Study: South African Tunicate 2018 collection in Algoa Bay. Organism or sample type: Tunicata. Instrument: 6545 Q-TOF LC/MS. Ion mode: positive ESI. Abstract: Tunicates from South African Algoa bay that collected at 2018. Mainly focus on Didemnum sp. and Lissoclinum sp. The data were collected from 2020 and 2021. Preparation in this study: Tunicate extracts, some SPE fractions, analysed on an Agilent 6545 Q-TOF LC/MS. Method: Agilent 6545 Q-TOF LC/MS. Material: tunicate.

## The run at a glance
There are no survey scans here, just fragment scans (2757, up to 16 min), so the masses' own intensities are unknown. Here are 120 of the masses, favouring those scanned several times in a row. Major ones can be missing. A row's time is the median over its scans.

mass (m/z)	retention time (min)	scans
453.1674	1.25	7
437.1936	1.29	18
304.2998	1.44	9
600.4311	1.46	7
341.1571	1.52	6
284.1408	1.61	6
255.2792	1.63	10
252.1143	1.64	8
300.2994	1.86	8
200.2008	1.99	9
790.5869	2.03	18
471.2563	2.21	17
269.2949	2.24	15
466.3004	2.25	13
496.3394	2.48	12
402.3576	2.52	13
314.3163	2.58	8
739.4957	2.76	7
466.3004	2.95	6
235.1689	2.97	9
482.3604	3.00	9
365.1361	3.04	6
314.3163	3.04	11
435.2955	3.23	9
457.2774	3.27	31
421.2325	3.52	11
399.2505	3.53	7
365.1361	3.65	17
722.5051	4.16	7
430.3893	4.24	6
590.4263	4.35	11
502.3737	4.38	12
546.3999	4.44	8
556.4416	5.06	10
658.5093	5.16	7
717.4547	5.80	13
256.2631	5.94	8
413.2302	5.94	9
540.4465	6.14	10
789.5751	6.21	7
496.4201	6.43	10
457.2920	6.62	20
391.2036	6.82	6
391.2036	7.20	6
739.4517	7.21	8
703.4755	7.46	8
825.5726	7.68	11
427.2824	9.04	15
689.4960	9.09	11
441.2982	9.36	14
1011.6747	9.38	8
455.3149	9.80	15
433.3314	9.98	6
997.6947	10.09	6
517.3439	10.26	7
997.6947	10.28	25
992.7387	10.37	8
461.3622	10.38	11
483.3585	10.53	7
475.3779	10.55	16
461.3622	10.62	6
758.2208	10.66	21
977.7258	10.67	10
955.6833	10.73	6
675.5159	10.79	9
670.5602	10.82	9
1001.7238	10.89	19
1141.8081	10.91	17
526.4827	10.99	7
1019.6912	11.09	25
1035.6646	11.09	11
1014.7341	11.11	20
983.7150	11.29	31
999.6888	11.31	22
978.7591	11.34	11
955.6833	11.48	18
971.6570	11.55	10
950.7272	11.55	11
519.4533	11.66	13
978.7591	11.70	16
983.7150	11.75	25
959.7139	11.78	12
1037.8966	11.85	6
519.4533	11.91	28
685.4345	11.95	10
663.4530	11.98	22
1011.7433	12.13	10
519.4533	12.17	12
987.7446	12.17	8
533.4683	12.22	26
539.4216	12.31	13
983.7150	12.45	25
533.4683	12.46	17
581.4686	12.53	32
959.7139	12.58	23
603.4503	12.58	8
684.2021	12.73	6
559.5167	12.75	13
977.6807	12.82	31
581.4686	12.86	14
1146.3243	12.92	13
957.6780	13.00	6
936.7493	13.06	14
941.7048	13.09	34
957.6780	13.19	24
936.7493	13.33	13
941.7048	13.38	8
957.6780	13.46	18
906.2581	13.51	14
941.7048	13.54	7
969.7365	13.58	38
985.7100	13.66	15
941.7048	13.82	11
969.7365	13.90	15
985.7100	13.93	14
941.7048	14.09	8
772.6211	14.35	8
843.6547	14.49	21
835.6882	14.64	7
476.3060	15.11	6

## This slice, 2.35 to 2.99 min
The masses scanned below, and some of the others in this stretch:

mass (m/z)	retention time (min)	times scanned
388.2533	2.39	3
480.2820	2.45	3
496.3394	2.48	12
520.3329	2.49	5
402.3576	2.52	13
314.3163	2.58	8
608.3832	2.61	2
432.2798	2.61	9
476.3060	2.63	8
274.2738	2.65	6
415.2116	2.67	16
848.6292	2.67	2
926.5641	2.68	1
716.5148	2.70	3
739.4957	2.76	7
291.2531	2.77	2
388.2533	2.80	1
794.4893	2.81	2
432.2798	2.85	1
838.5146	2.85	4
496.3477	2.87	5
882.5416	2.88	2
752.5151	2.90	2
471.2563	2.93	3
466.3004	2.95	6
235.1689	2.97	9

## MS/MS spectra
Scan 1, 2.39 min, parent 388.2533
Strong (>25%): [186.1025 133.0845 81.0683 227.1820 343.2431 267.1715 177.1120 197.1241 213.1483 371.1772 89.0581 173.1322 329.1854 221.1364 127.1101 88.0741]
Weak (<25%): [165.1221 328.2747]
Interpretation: Ion formula probably C16H38NO9+. Much of the strong signal is not assigned to this ion.

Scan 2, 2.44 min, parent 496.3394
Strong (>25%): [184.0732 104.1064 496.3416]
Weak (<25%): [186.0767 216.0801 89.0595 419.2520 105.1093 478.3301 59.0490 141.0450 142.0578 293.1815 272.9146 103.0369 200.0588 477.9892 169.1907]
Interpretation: lysophosphatidylcholine; LPC 16:0; C24H50NO7P; [M+H]+.

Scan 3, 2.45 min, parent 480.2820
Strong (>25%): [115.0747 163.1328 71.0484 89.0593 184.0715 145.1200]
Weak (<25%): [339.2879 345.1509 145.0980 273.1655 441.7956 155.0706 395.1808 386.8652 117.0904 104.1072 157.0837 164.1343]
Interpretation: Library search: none. No formula scored well. Low-mass fragments fit 163.1328 C8H19O3+, 155.0706 C8H11O3+, 104.1072 C5H14NO+, 89.0593 C4H9O2+.

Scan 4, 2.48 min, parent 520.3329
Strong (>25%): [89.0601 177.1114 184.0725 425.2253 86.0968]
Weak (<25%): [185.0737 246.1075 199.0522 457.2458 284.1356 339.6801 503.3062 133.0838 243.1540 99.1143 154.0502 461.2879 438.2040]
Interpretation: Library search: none. No formula scored well. Mass differences fit NH3 to 503.3062. Low-mass fragments fit 154.0502 C7H8NO3+, 89.0601 C4H9O2+, 86.0968 C5H12N+.

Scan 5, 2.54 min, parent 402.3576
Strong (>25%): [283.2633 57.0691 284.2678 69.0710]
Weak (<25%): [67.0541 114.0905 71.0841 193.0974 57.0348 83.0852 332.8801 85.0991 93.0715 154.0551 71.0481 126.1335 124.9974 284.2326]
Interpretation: Ion formula probably C23H48NO4+.

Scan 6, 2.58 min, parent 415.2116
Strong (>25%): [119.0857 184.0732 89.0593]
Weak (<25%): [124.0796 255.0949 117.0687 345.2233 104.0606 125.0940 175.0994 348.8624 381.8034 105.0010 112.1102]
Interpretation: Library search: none. No formula scored well. Low-mass fragments fit 119.0857 C9H11+, 89.0593 C4H9O2+.

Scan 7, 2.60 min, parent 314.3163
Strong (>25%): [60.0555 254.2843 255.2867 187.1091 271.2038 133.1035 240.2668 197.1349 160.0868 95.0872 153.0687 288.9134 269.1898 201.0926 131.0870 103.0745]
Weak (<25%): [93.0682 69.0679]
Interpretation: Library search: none. No formula scored well.

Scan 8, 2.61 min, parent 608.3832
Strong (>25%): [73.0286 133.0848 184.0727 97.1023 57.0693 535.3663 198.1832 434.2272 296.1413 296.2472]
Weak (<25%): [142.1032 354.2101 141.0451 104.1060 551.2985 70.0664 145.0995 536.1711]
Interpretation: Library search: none. No formula scored well. Low-mass fragments fit 73.0286 C3H5O2+, 57.0693 C4H9+.

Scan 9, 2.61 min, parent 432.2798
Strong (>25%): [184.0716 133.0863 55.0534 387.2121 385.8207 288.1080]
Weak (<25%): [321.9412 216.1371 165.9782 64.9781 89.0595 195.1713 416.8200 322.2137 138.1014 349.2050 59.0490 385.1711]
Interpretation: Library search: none. No formula scored well. Low-mass fragments fit 133.0863 C6H13O3+, 89.0595 C4H9O2+, 59.0490 C3H7O+, 55.0534 C4H7+.

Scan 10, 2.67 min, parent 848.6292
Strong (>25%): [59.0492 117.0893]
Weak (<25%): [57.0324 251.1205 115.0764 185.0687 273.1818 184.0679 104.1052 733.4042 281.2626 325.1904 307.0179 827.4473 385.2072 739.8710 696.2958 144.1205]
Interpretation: Likely CC(O)COC(C)COC(C)COC(C)COC(C)COC(C)COC(C)COC(C)COC(C)COC(C)COC(C)COC(C)COC(C)COC(C)CO (C42H86O15, [M+NH4]+). Likely class: Organooxygen compounds.
Structure candidates for C42H86O15 [M+NH4]+, most likely first:
- CC(O)COC(C)COC(C)COC(C)COC(C)COC(C)COC(C)COC(C)COC(C)COC(C)COC(C)COC(C)COC(C)COC(C)CO: 0.71
- none of these: 0.29

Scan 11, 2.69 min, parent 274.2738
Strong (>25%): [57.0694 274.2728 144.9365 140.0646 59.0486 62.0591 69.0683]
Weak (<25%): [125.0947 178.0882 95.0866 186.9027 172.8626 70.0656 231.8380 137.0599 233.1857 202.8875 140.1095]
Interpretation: Composition C16H36NO2+; not identified further.

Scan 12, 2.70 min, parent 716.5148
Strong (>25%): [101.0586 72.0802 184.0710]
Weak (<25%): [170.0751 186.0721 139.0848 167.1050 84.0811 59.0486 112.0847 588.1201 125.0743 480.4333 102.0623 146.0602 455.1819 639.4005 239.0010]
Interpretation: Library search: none. No formula scored well. Low-mass fragments fit 84.0811 C5H10N+, 72.0802 C4H10N+, 59.0486 C3H7O+.

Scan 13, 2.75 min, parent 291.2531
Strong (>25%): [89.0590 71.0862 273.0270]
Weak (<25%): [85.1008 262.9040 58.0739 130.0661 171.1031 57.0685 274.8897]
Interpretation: Ion formula probably C16H35O4+. The call may need more than this one scan.
Structure candidates for C16H34O4 [M+H]+, most likely first:
- 2-[2-(2-decoxyethoxy)ethoxy]ethanol, CCCCCCCCCCOCCOCCOCCO: 0.16
- none of these: 0.84

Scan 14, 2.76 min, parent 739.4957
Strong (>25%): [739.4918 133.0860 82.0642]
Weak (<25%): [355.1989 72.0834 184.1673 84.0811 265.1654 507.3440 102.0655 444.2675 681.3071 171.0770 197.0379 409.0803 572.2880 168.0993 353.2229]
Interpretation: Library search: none. No formula scored well. Low-mass fragments fit 133.0860 C6H13O3+, 102.0655 C3H8N3O+, 84.0811 C5H10N+, 82.0642 C5H8N+.

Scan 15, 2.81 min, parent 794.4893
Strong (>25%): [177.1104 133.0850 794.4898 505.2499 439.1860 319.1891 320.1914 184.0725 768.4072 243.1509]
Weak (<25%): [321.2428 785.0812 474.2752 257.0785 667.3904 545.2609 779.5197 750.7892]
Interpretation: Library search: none. No formula scored well.

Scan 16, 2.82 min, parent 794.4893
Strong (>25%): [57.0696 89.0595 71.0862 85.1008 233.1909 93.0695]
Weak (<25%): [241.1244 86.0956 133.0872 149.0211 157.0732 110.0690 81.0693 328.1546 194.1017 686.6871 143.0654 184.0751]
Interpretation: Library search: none. No formula scored well. Low-mass fragments fit 93.0695 C7H9+, 89.0595 C4H9O2+, 85.1008 C6H13+, 71.0862 C5H11+, 57.0696 C4H9+.

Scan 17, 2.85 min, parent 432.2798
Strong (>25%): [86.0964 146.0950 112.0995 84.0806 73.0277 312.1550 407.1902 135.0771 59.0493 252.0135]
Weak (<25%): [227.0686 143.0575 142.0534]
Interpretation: Composition C18H42NO10+; not identified further. A better scan would help confirm this.

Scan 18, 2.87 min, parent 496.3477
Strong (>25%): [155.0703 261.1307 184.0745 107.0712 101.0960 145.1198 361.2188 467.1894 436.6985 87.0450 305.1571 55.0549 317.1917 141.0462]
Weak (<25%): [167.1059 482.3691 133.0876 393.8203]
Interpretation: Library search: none. No formula scored well. Low-mass fragments fit 155.0703 C8H11O3+, 55.0549 C4H7+.

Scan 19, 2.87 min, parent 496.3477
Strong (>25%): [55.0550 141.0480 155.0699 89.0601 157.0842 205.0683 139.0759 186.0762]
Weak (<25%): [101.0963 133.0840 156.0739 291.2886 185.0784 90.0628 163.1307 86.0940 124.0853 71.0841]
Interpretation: Ion formula probably C24H50NO9+. A better scan would help confirm this.

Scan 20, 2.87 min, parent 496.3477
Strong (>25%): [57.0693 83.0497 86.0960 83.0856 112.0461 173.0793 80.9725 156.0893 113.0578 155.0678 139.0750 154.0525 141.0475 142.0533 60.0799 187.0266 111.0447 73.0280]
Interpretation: Ion formula probably C24H50NO9+.

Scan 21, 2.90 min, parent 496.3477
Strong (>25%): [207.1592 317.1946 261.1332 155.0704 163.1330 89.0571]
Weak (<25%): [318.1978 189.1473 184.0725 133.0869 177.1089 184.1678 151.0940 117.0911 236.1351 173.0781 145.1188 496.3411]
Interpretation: C24H50NO9+; most likely C24H46O9 as [M+NH4]+. No structure assigned. A better scan would help confirm this.
Structure candidates for C24H46O9 [M+NH4]+, most likely first:
- CCCCOCCOCCOC(=O)CCCOCCCC(=O)OCCOCCOCCCC: 0.24
- CCCCCCCCOCCOCCOCCOCCOCCOC(=O)CCCCC(=O)O: 0.03
- none of these: 0.73

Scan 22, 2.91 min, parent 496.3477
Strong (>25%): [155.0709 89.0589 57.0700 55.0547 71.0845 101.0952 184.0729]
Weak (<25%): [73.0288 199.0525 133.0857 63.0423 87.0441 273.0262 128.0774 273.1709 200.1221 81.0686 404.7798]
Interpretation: C24H50NO9+; most likely C24H46O9 as [M+NH4]+. No structure assigned.
Structure candidates for C24H46O9 [M+NH4]+, most likely first:
- CCCCOCCOCCOC(=O)CCCOCCCC(=O)OCCOCCOCCCC: 0.38
- CCCCCCCCOCCOCCOCCOCCOCCOC(=O)CCCCC(=O)O: 0.04
- none of these: 0.58

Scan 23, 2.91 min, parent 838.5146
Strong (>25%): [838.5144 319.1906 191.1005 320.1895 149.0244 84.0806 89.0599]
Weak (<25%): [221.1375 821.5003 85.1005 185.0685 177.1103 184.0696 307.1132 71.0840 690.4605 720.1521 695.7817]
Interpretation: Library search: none. No formula scored well. Low-mass fragments fit 89.0599 C4H9O2+, 85.1005 C6H13+, 84.0806 C5H10N+.

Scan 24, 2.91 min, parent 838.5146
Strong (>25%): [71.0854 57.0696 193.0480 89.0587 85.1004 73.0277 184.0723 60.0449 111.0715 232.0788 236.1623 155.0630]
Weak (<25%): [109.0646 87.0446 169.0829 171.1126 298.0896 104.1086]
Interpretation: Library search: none. No formula scored well. Low-mass fragments fit 85.1004 C6H13+, 73.0277 C3H5O2+, 71.0854 C5H11+, 60.0449 C2H6NO+, 57.0696 C4H9+.

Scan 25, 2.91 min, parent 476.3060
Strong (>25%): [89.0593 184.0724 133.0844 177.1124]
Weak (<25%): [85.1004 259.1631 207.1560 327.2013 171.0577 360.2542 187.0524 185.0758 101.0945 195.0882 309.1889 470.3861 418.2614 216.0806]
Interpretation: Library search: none. No formula scored well. Low-mass fragments fit 89.0593 C4H9O2+, 85.1004 C6H13+.

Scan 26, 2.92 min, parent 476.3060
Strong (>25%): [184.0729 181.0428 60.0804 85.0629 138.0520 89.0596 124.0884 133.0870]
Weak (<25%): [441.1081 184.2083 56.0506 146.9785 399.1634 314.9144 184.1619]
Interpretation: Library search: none. No formula scored well. Low-mass fragments fit 89.0596 C4H9O2+, 60.0804 C3H10N+.

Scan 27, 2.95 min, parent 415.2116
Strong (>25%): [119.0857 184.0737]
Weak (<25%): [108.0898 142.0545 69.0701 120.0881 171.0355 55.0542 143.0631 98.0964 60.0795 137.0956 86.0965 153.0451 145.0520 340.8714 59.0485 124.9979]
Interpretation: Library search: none. No formula scored well. Low-mass fragments fit 119.0857 C9H11+, 98.0964 C6H12N+, 86.0965 C5H12N+, 69.0701 C5H9+, 55.0542 C4H7+.

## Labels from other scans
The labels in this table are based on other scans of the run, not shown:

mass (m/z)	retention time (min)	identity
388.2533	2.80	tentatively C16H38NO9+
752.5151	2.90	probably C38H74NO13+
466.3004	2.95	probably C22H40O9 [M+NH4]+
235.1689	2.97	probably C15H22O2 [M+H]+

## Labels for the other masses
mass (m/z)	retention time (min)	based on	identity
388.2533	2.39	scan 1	tentatively C16H38NO9+ (the spectrum may be mixed)
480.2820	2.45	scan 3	unassigned
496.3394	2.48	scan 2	LPC 16:0, C24H50NO7P [M+H]+
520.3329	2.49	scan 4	unassigned
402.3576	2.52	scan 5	tentatively C23H48NO4+
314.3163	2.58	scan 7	unassigned
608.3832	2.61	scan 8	unassigned
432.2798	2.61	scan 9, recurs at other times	unassigned (perhaps background, or a peak's tail)
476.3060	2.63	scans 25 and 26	unassigned
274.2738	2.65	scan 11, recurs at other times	probably C16H36NO2+ (perhaps background, or a peak's tail)
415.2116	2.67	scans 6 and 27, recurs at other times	unassigned (perhaps background, or a peak's tail)
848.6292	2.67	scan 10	likely CC(O)COC(C)COC(C)COC(C)COC(C)COC(C)COC(C)COC(C)COC(C)COC(C)COC(C)COC(C)COC(C)COC(C)CO, C42H86O15 [M+NH4]+, usually a lab contaminant
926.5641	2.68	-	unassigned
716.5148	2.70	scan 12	unassigned
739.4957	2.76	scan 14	unassigned
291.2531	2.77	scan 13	tentatively C16H35O4+
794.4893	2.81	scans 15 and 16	unassigned
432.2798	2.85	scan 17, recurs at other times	probably C18H42NO10+ (perhaps background, or a peak's tail)
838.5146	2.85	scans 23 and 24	unassigned
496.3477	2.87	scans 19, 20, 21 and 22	probably C24H46O9 [M+NH4]+
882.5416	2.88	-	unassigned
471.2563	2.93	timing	probably [M+Na]+ of the molecule that gives 466.3004 (C22H40O9)

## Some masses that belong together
- At 2.95 min, 2 masses probably come from one molecule, C22H40O9: 466.3004 [M+NH4]+ and 471.2563 [M+Na]+.